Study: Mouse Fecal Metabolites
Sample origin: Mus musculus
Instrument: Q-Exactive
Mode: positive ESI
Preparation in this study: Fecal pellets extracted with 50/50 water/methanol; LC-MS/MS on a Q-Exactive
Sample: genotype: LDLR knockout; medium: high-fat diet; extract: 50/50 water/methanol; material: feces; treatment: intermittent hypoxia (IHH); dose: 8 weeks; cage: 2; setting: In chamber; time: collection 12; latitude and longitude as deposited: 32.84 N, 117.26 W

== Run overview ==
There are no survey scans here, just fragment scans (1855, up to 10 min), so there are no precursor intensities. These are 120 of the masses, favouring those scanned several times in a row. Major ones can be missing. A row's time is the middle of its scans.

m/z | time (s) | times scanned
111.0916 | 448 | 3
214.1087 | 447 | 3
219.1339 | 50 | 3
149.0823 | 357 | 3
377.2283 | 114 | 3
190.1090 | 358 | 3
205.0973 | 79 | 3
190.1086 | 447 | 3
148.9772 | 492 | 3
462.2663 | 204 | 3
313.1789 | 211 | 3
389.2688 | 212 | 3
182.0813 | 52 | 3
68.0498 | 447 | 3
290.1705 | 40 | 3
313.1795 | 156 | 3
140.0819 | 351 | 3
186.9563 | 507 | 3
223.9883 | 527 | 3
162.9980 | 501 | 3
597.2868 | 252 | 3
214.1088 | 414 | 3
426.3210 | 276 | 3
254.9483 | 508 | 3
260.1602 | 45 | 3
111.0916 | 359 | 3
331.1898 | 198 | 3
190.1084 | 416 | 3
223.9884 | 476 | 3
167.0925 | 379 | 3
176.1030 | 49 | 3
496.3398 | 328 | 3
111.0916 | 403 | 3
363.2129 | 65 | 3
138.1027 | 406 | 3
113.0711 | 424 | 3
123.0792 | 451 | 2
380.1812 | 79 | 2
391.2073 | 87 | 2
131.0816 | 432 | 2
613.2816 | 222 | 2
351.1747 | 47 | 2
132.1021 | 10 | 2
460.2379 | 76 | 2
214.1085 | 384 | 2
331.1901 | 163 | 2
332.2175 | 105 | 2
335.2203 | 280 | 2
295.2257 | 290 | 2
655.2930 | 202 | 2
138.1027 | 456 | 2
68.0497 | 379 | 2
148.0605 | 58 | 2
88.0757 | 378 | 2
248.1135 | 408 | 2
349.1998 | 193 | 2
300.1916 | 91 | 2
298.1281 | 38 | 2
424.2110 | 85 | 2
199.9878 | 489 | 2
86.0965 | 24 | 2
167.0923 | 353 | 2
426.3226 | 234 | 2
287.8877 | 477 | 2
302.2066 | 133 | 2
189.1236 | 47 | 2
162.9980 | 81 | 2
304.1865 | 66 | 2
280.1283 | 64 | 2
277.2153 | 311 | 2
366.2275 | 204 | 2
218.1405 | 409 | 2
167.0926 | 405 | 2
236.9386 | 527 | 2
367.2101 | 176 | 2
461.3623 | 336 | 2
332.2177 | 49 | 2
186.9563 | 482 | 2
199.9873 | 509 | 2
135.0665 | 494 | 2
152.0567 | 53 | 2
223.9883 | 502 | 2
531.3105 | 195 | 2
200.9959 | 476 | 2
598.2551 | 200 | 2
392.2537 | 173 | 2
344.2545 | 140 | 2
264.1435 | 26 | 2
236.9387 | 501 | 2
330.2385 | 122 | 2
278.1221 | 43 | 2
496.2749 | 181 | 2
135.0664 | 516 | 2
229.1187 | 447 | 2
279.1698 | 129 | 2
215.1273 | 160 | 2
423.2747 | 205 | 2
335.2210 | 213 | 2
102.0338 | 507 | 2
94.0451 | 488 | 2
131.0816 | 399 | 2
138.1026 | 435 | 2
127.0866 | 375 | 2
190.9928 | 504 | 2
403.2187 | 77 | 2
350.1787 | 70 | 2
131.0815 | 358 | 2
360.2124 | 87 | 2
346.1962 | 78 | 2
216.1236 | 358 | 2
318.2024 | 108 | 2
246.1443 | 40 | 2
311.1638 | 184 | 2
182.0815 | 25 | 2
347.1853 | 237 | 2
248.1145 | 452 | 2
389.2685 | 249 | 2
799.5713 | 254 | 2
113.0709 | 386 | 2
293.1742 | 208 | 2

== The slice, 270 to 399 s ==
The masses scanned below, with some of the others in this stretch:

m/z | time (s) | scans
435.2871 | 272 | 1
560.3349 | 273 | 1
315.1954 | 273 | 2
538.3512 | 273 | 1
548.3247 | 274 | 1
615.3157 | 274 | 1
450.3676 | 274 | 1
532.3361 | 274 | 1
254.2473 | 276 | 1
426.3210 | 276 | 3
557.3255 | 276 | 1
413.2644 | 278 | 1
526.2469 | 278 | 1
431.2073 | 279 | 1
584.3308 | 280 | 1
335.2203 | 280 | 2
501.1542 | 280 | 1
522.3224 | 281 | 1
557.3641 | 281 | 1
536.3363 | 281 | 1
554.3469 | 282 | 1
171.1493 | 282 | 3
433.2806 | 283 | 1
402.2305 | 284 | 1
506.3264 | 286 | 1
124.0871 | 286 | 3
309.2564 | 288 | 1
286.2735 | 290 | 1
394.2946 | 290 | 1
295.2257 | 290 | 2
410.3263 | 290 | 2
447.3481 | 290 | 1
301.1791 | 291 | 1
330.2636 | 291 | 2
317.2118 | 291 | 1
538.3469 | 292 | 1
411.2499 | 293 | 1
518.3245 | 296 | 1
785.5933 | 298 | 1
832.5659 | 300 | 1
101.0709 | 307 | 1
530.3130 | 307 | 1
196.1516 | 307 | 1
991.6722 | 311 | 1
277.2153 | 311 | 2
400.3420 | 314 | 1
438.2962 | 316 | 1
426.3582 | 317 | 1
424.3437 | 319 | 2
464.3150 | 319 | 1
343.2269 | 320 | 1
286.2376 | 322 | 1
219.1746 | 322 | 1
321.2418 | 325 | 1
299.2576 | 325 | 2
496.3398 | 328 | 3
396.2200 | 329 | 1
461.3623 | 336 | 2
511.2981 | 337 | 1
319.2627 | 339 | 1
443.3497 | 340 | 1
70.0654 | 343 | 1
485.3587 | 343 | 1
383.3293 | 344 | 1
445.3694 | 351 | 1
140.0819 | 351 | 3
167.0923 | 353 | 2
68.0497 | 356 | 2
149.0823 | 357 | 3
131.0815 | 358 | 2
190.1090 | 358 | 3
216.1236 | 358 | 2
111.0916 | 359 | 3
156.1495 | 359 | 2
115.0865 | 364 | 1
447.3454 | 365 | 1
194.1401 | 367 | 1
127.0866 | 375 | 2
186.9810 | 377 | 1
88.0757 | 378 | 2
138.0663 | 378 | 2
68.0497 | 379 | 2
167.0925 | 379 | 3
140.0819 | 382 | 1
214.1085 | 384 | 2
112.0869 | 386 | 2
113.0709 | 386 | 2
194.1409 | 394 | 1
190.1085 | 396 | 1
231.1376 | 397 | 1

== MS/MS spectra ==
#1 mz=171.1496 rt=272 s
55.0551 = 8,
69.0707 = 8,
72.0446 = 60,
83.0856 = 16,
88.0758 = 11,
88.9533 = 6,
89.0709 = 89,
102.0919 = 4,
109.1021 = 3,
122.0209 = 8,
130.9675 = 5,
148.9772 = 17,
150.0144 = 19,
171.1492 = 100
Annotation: Tentatively 3-Cyclohexyl-1,1-dimethylurea, CN(C)C(=O)NC1CCCCC1 (C9H18N2O, [M+H]+). (p = 0.62).
Peaks:
55.0551 C4H7+
69.0707 C5H9+
72.0446 C3H6NO+
83.0856 C6H11+
88.0758 C4H10NO+
89.0709 C3H9N2O+
102.0919 C5H12NO+
171.1492 C9H19N2O+ precursor
Ranked candidates for C9H18N2O [M+H]+:
3-Cyclohexyl-1,1-dimethylurea, CN(C)C(=O)NC1CCCCC1 62%
other 38%

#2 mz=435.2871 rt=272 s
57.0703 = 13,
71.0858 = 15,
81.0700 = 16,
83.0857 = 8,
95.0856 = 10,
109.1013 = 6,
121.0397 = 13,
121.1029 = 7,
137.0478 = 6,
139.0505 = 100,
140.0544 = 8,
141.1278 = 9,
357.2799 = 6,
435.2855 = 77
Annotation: Likely formula C24H38N2O5 ([M+H]+, ion C24H39N2O5+). This scan alone may not settle the call. (p = 0.77).
Peaks:
57.0703 C4H9+
71.0858 C5H11+
81.0700 C6H9+
83.0857 C6H11+
95.0856 C7H11+
109.1013 C8H13+
121.0397 C6H5N2O+
139.0505 C6H7N2O2+
141.1278 C9H17O+
435.2855 C24H39N2O5+ precursor

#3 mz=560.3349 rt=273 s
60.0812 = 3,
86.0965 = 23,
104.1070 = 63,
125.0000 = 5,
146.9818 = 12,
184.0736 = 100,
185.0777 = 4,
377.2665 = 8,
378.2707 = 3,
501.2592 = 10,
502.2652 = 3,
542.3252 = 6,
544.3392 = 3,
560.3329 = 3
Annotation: Likely formula C28H50NO8P ([M+H]+, ion C28H51NO8P+). This scan alone may not settle the call. (p = 0.91).
Peaks:
86.0965 C5H12N+
104.1070 C5H14NO+
125.0000 C2H6O4P+
184.0736 C5H15NO4P+
377.2665 C23H37O4+
501.2592 C25H42O8P+
542.3252 C28H49NO7P+
560.3329 C28H51NO8P+ precursor

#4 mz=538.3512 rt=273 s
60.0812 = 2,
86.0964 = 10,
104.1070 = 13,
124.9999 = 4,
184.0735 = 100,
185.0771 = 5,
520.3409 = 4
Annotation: [M+H]+ of LPC 18:1;O, C26H52NO8P. (p = 0.90).
Peaks:
86.0964 C5H12N+
104.1070 C5H14NO+
184.0735 C5H15NO4P+
520.3409 C26H51NO7P+

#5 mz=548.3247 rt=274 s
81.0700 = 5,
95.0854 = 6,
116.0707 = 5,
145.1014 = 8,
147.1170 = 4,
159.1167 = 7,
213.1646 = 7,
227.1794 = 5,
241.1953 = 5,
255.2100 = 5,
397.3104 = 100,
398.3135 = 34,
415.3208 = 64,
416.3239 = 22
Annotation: Likely formula C27H46O8S ([M+NH4]+, ion C27H50NO8S+).

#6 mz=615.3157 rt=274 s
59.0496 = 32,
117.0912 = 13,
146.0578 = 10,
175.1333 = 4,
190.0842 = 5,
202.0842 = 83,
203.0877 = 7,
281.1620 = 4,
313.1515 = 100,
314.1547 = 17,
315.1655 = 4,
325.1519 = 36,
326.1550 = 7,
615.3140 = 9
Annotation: Tentatively Urobilinogen, CCC1=C(C)C(Cc2[nH]c(Cc3[nH]c(CC4NC(=O)C(C)=C4CC)c(C)c3CCC(=O)O)c(CCC(=O)O)c2C)NC1=O (C33H44N4O6, [M+Na]+). (p = 0.55). Class: Tetrapyrroles and derivatives.
Peaks:
59.0496 C3H7O+
117.0912 C6H13O2+
146.0578 C7H9NNaO+
175.1333 C9H19O3+
190.0842 C9H13NNaO2+
202.0842 C10H13NNaO2+
615.3140 C33H44N4NaO6+ precursor
Ranked candidates for C33H44N4O6 [M+Na]+:
Urobilinogen, CCC1=C(C)C(Cc2[nH]c(Cc3[nH]c(CC4NC(=O)C(C)=C4CC)c(C)c3CCC(=O)O)c(CCC(=O)O)c2C)NC1=O 55%
CCC1=C(C)C(Cc2[nH]c(Cc3[nH]c(CC4NC(=O)C(CC)=C4C)c(C)c3CCC(=O)O)c(CCC(=O)O)c2C)NC1=O 16%
other 29%

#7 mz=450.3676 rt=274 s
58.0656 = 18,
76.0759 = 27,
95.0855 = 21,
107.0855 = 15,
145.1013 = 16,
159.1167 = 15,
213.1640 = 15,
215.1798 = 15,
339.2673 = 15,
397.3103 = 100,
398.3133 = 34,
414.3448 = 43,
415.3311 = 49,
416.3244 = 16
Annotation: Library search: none. No confident formula. Mass differences fit H2O + NH3 to 415.3311, 2 H2O to 414.3448. Small ions: 159.1167 C12H15+, 145.1013 C11H13+, 107.0855 C8H11+, 95.0855 C7H11+, 76.0759 C3H10NO+, 58.0656 C3H8N+.

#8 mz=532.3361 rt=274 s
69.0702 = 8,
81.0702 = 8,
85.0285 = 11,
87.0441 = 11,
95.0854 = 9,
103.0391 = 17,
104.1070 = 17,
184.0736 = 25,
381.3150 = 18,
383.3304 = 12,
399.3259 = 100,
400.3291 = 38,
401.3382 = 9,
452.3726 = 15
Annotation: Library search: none. No confident formula. Mass differences fit HPO3 to 452.3726. Small ions: 104.1070 C5H14NO+, 103.0391 C4H7O3+, 95.0854 C7H11+, 87.0441 C4H7O2+, 85.0285 C4H5O2+, 81.0702 C6H9+, 69.0702 C5H9+. Commonly read as 104.1070 (choline), though other structures fit.

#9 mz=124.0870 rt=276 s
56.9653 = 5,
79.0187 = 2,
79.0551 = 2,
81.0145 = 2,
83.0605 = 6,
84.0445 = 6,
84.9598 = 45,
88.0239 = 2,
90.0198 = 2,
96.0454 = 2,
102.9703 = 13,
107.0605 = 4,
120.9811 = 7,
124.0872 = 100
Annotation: Ion formula probably C6H10N3+. This spectrum alone may not be enough to confirm it.

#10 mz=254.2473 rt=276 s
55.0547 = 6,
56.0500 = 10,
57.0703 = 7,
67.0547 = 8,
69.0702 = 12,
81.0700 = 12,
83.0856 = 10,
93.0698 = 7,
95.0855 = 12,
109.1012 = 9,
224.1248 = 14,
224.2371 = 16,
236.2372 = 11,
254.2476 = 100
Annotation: Ion formula probably C16H32NO+. (p = 0.78).
Peaks:
55.0547 C4H7+
56.0500 C3H6N+
57.0703 C4H9+
67.0547 C5H7+
69.0702 C5H9+
81.0700 C6H9+
83.0856 C6H11+
93.0698 C7H9+
95.0855 C7H11+
109.1012 C8H13+
224.2371 C15H30N+
236.2372 C16H30N+
254.2476 C16H32NO+ precursor

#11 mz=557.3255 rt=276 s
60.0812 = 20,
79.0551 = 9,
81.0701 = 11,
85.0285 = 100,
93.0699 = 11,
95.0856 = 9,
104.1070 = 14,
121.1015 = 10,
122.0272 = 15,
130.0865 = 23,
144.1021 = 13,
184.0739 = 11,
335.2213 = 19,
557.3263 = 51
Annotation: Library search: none. No confident formula. Small ions: 121.1015 C9H13+, 104.1070 C5H14NO+, 95.0856 C7H11+, 93.0699 C7H9+, 85.0285 C4H5O2+, 81.0701 C6H9+, 79.0551 C6H7+, 60.0812 C3H10N+. Commonly read as 85.0285 (the acylcarnitine marker), though other structures fit.

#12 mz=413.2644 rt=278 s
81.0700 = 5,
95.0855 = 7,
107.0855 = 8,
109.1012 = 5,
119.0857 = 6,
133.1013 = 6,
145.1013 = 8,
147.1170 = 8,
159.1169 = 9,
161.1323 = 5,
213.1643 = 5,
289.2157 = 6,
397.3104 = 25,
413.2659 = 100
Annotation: Composition C24H38NaO4+; not identified further. (p = 0.97). Class: Steroids and steroid derivatives.
Peaks:
81.0700 C6H9+
95.0855 C7H11+
107.0855 C8H11+
109.1012 C8H13+
119.0857 C9H11+
133.1013 C10H13+
145.1013 C11H13+
147.1170 C11H15+
159.1169 C12H15+
161.1323 C12H17+
213.1643 C16H21+
413.2659 C24H38NaO4+ precursor

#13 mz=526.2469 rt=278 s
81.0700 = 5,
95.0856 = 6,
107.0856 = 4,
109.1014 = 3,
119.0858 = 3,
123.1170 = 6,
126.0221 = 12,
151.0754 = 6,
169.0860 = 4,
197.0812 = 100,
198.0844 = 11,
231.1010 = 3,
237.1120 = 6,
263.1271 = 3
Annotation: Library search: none. No confident formula. Small ions: 123.1170 C9H15+, 95.0856 C7H11+, 81.0700 C6H9+.

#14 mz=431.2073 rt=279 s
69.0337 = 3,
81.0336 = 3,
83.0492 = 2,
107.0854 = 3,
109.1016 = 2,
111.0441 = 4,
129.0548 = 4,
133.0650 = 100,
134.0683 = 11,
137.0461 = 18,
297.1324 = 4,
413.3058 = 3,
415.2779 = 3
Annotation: Ion formula probably C24H31O7+. This scan alone may not settle the call. (p = 0.76).
Peaks:
133.0650 C9H9O+

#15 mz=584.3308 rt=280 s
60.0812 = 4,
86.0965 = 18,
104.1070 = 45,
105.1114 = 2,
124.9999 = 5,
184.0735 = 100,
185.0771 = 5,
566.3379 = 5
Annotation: A weak lead: LPC 22:6;O, C30H50NO8P, [M+H]+. (p = 0.58).
Peaks:
60.0812 C3H10N+
86.0965 C5H12N+
104.1070 C5H14NO+
124.9999 C2H6O4P+
184.0735 C5H15NO4P+

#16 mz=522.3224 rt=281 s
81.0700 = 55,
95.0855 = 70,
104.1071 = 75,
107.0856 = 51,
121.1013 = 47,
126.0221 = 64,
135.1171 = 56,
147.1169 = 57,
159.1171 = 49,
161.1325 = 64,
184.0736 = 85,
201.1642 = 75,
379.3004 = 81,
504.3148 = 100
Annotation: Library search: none. Candidate ion formulas, none certain: C32H44NO5+ 0.65; C29H48NO5S+ 0.20; C27H49NNaO5S+ 0.12. Under C32H44NO5+: fragments: 504.3148 C32H42NO4+, 379.3004 C27H39O+, 201.1642 C15H21+, 161.1325 C12H17+, 159.1171 C12H15+, 147.1169 C11H15+, 135.1171 C10H15+, 121.1013 C9H13+, 107.0856 C8H11+, 104.1071 C5H14NO+, 95.0855 C7H11+, 81.0700 C6H9+. Mass differences fit H2O to 504.3148.

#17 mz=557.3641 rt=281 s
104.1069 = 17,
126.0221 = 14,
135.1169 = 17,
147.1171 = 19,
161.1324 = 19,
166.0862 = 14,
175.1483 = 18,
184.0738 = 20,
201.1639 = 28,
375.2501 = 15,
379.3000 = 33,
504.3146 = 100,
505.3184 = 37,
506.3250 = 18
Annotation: Likely formula C29H49NO6S ([M+NH4]+, ion C29H53N2O6S+). (p = 0.79).
Peaks:
104.1069 C5H14NO+
126.0221 C2H8NO3S+
135.1169 C10H15+
147.1171 C11H15+
161.1324 C12H17+
166.0862 C9H12NO2+
175.1483 C13H19+
201.1639 C15H21+
375.2501 C18H35N2O6+
504.3146 C29H46NO4S+

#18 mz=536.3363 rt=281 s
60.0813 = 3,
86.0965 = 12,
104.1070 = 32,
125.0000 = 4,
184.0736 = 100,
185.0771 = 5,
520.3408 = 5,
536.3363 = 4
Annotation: A weak lead: LPC 18:2;O, C26H50NO8P, [M+H]+. (p = 0.94).
Peaks:
86.0965 C5H12N+
104.1070 C5H14NO+
125.0000 C2H6O4P+
184.0736 C5H15NO4P+
536.3363 C26H51NO8P+ precursor

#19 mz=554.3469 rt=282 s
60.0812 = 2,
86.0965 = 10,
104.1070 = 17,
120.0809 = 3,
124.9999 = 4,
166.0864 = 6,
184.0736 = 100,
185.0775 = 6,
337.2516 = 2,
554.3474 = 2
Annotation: A weak lead: PC 18:0;O, C26H52NO9P, [M+H]+. (p = 0.90).
Peaks:
86.0965 C5H12N+
104.1070 C5H14NO+
166.0864 C9H12NO2+
184.0736 C5H15NO4P+
554.3474 C26H53NO9P+ precursor

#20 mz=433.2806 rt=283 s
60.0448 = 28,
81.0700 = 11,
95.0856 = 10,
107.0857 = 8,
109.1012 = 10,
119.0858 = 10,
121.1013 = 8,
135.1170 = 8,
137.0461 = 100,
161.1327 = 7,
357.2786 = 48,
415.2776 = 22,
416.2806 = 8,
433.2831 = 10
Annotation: Ion formula probably C23H37N4O4+. (p = 0.70).
Peaks:
60.0448 C2H6NO+
81.0700 C6H9+
95.0856 C7H11+
107.0857 C8H11+
109.1012 C8H13+
119.0858 C9H11+
121.1013 C9H13+
135.1170 C10H15+
137.0461 C5H5N4O+
161.1327 C12H17+
357.2786 C22H35N3O+•
433.2831 C23H37N4O4+ precursor

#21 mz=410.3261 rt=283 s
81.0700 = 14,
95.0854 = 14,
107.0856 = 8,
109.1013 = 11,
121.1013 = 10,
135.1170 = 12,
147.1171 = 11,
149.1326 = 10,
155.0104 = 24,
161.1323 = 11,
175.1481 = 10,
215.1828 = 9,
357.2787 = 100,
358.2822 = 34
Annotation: Likely formula C24H40O4 ([M+NH4]+, ion C24H44NO4+). (p = 0.95). Class: Steroids and steroid derivatives.
Peaks:
81.0700 C6H9+
95.0854 C7H11+
107.0856 C8H11+
109.1013 C8H13+
121.1013 C9H13+
135.1170 C10H15+
147.1171 C11H15+
149.1326 C11H17+
161.1323 C12H17+
175.1481 C13H19+
357.2787 C24H37O2+
Ranked candidates for C24H40O4 [M+NH4]+:
Deoxycholic acid, CC(CCC(=O)O)C1CCC2C3CCC4CC(O)CCC4(C)C3CC(O)C12C 20%
Hyodeoxycholic acid, CC(CCC(=O)O)C1CCC2C3CC(O)C4CC(O)CCC4(C)C3CCC12C 15%
ChenoDeoxyCholic acid, CC(CCC(=O)O)C1CCC2C3C(O)CC4CC(O)CCC4(C)C3CCC12C 11%
CC(CCC(=O)O)C1CCC2C3CCC4CC(O)CCC4(C)C3C(O)CC12C 7%
1beta,3alpha-Dihydroxy-5beta-cholan-24-oic Acid, CC(CCC(=O)O)C1CCC2C3CCC4CC(O)CC(O)C4(C)C3CCC12C 4%
other 43%

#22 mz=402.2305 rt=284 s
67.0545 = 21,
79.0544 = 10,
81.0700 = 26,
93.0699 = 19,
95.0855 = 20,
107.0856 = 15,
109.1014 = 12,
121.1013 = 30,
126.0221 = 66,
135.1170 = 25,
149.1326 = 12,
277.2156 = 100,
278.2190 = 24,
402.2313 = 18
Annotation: A weak lead: FA 18:3;O amide of taurine, C20H35NO5S, [M+H]+. (p = 0.62).
Peaks:
67.0545 C5H7+
79.0544 C6H7+
81.0700 C6H9+
93.0699 C7H9+
95.0855 C7H11+
107.0856 C8H11+
109.1014 C8H13+
121.1013 C9H13+
126.0221 C2H8NO3S+
135.1170 C10H15+
149.1326 C11H17+
277.2156 C18H29O2+
402.2313 C20H36NO5S+ precursor

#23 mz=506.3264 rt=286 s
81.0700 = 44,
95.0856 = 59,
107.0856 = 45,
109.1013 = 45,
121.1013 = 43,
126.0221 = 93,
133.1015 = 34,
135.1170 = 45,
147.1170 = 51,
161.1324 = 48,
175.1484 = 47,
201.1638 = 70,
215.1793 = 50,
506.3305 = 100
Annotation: [M+H-2H2O]+ of C29H51NO6S; a weak lead is 3alpha,7alpha-dihydroxy-5beta-cholestan-26-oyl taurine, CC(CCCC(C)C1CCC2C3C(O)CC4CC(O)CCC4(C)C3CCC12C)C(=O)NCCS(=O)(=O)O or something close to it. (p = 0.51). Class: Steroids and steroid derivatives.
Peaks:
81.0700 C6H9+
95.0856 C7H11+
107.0856 C8H11+
109.1013 C8H13+
121.1013 C9H13+
126.0221 C2H8NO3S+
133.1015 C10H13+
135.1170 C10H15+
147.1170 C11H15+
161.1324 C12H17+
175.1484 C13H19+
201.1638 C15H21+
215.1793 C16H23+
506.3305 C29H48NO4S+ precursor
Ranked candidates for C29H51NO6S [M+H-2H2O]+:
3alpha,7alpha-dihydroxy-5beta-cholestan-26-oyl taurine, CC(CCCC(C)C1CCC2C3C(O)CC4CC(O)CCC4(C)C3CCC12C)C(=O)NCCS(=O)(=O)O 22%
other 78%

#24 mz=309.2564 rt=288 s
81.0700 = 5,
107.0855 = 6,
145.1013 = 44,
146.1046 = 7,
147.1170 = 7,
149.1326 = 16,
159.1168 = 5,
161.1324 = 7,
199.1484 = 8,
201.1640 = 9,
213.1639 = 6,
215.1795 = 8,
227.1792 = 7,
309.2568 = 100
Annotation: Ion formula probably C23H33+. Possibly formed in the source. (p = 0.89).
Peaks:
81.0700 C6H9+
107.0855 C8H11+
145.1013 C11H13+
147.1170 C11H15+
149.1326 C11H17+
159.1168 C12H15+
161.1324 C12H17+
199.1484 C15H19+
201.1640 C15H21+
213.1639 C16H21+
215.1795 C16H23+
227.1792 C17H23+
309.2568 C23H33+ precursor

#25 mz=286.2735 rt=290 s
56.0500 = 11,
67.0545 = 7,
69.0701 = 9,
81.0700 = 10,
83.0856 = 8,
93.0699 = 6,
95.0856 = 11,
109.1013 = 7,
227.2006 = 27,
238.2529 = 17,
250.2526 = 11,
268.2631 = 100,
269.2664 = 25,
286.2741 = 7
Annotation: [M+H]+ of C17H35NO2; a weak lead is 1-aminoheptadec-3-ene-1,2-diol, CCCCCCCCCCCCCC=CC(O)C(N)O or something close to it. (p = 0.50).
Peaks:
56.0500 C3H6N+
67.0545 C5H7+
69.0701 C5H9+
81.0700 C6H9+
83.0856 C6H11+
93.0699 C7H9+
95.0856 C7H11+
109.1013 C8H13+
227.2006 C14H27O2+
238.2529 C16H32N+
250.2526 C17H32N+
268.2631 C17H34NO+
286.2741 C17H36NO2+ precursor

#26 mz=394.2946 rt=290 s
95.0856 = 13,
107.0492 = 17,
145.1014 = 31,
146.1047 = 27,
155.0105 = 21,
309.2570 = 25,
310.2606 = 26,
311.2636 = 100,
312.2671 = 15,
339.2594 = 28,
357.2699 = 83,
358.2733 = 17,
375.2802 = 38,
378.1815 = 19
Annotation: Composition C23H40NO4+; not identified further. This scan alone may not settle the call.

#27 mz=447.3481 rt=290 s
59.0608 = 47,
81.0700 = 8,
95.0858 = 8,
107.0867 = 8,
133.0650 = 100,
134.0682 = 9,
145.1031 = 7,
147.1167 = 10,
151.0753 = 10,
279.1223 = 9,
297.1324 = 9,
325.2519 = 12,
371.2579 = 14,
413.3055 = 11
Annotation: Ion formula probably C28H47O4+. This scan alone may not settle the call. (p = 0.79).
Peaks:
81.0700 C6H9+
95.0858 C7H11+
107.0867 C8H11+
133.0650 C9H9O+
147.1167 C11H15+
151.0753 C9H11O2+
413.3055 C27H41O3+

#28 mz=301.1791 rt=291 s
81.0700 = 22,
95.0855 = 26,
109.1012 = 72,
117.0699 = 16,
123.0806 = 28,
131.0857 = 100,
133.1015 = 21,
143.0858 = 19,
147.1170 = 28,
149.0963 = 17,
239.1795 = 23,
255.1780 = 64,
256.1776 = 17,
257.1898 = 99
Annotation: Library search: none. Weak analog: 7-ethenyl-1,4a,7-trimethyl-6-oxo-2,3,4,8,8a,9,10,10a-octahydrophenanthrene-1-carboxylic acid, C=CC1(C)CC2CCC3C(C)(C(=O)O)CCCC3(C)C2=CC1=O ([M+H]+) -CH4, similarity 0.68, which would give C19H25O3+. Candidate ion formulas, none certain: C19H25O3+ 0.55. Under C19H25O3+: fragments: 257.1898 C18H25O+, 239.1795 C18H23+, 149.0963 C10H13O+, 147.1170 C11H15+, 143.0858 C11H11+, 133.1015 C10H13+, 131.0857 C10H11+, 123.0806 C8H11O+, 117.0699 C9H9+, 109.1012 C8H13+, 95.0855 C7H11+, 81.0700 C6H9+. Mass differences fit CO2 to 257.1898.

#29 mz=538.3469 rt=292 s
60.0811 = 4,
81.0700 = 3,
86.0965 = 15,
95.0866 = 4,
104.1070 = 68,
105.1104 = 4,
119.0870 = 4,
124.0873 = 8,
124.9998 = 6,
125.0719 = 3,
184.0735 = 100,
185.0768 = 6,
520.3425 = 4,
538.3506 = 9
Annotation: Probably LPC 18:1;O, C26H52NO8P, as [M+H]+. (p = 0.89).
Peaks:
60.0811 C3H10N+
86.0965 C5H12N+
104.1070 C5H14NO+
124.9998 C2H6O4P+
184.0735 C5H15NO4P+
520.3425 C26H51NO7P+
538.3506 C26H53NO8P+ precursor

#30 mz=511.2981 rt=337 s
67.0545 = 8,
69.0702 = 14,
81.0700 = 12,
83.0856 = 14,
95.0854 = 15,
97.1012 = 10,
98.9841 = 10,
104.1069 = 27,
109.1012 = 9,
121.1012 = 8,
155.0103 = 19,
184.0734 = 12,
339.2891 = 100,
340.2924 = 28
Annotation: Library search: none. No confident formula. Small ions: 121.1012 C9H13+, 109.1012 C8H13+, 104.1069 C5H14NO+, 97.1012 C7H13+, 95.0854 C7H11+, 83.0856 C6H11+, 81.0700 C6H9+, 69.0702 C5H9+, 67.0545 C5H7+. Commonly read as 104.1069 (choline), though other structures fit.

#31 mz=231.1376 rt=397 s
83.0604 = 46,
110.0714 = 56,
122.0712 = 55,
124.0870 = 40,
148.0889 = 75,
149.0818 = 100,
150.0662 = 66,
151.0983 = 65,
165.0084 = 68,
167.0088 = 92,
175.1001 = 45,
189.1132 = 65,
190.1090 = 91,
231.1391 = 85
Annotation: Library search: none. No confident formula. Small ions: 83.0604 C4H7N2+.

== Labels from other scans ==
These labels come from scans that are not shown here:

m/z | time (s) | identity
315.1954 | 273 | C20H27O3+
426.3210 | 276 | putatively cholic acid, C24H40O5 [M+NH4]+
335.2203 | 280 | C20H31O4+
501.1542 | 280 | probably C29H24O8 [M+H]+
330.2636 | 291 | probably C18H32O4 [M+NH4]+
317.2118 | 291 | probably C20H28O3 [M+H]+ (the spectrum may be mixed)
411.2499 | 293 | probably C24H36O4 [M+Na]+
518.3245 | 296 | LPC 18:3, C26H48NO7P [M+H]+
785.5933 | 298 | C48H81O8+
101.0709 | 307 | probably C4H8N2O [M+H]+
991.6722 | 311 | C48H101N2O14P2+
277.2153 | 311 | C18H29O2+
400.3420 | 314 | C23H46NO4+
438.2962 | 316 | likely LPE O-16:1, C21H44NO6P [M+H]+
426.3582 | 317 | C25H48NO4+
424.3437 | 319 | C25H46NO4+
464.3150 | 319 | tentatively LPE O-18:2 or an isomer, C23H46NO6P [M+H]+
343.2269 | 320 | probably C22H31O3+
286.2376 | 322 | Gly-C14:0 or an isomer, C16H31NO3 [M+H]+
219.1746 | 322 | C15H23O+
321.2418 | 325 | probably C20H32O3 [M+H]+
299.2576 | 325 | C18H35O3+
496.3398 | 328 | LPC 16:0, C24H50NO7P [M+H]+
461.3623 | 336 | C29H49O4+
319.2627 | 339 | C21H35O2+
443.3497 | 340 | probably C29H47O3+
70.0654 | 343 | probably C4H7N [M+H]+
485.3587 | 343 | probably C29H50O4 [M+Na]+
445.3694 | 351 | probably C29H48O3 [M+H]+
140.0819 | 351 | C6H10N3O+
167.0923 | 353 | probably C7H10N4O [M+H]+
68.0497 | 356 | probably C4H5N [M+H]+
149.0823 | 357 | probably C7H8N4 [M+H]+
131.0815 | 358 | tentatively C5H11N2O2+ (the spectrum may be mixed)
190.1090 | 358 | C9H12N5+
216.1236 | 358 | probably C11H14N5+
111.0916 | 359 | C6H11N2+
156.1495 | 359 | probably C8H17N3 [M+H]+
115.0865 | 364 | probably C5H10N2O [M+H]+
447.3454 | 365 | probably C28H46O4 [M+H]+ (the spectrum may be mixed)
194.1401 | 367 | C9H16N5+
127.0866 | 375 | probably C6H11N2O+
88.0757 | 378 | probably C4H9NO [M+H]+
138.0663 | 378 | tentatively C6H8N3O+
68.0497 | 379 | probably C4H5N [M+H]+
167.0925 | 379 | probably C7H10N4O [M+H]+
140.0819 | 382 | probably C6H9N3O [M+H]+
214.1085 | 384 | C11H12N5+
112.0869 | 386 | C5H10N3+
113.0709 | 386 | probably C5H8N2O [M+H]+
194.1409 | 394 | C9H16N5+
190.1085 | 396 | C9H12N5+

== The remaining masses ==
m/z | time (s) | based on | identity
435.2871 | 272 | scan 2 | probably C24H38N2O5 [M+H]+
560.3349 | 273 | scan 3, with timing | probably C28H50NO8P [M+H]+, though it may just be [M+Na]+ of the molecule that gives 538.3512 (LPC 18:1;O)
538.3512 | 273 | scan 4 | LPC 18:1;O, C26H52NO8P [M+H]+
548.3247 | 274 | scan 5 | probably C27H46O8S [M+NH4]+
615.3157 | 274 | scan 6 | tentatively Urobilinogen, C33H44N4O6 [M+Na]+
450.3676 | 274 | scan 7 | unknown
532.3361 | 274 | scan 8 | unknown
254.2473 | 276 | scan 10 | tentatively C16H32NO+
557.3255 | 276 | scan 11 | unknown
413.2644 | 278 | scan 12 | C24H38NaO4+
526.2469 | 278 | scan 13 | unknown
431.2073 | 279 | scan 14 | tentatively C24H31O7+
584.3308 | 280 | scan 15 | tentatively LPC 22:6;O, C30H50NO8P [M+H]+
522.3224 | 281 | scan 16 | unknown
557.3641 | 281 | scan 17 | probably C29H49NO6S [M+NH4]+
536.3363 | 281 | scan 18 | tentatively LPC 18:2;O, C26H50NO8P [M+H]+
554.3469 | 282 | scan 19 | tentatively PC 18:0;O, C26H52NO9P [M+H]+
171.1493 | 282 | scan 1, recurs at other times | tentatively 3-Cyclohexyl-1,1-dimethylurea, C9H18N2O [M+H]+ (perhaps background, or a peak's tail)
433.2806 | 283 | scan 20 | tentatively C23H37N4O4+
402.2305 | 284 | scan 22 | tentatively FA 18:3;O amide of taurine, C20H35NO5S [M+H]+
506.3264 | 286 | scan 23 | tentatively 3alpha,7alpha-dihydroxy-5beta-cholestan-26-oyl taurine or an isomer, C29H51NO6S [M+H-2H2O]+
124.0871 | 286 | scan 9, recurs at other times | tentatively C6H10N3+ (perhaps background, or a peak's tail)
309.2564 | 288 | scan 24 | tentatively C23H33+
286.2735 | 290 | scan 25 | tentatively 1-aminoheptadec-3-ene-1,2-diol or an isomer, C17H35NO2 [M+H]+
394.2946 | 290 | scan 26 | probably C23H40NO4+
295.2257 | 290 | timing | probably [M+H-H2O]+ of the molecule that gives 330.2636 (C18H32O4)
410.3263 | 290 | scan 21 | probably C24H40O4 [M+NH4]+
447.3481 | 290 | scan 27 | tentatively C28H47O4+
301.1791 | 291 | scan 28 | unknown
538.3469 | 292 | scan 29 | likely LPC 18:1;O, C26H52NO8P [M+H]+
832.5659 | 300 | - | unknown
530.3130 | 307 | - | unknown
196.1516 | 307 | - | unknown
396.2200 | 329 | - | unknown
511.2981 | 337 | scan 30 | unknown
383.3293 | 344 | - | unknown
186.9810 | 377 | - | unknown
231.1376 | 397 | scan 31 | unknown

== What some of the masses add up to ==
- At 291 s, 2 masses probably come from one molecule, C18H32O4: 330.2636 [M+NH4]+ and 295.2257 [M+H-H2O]+.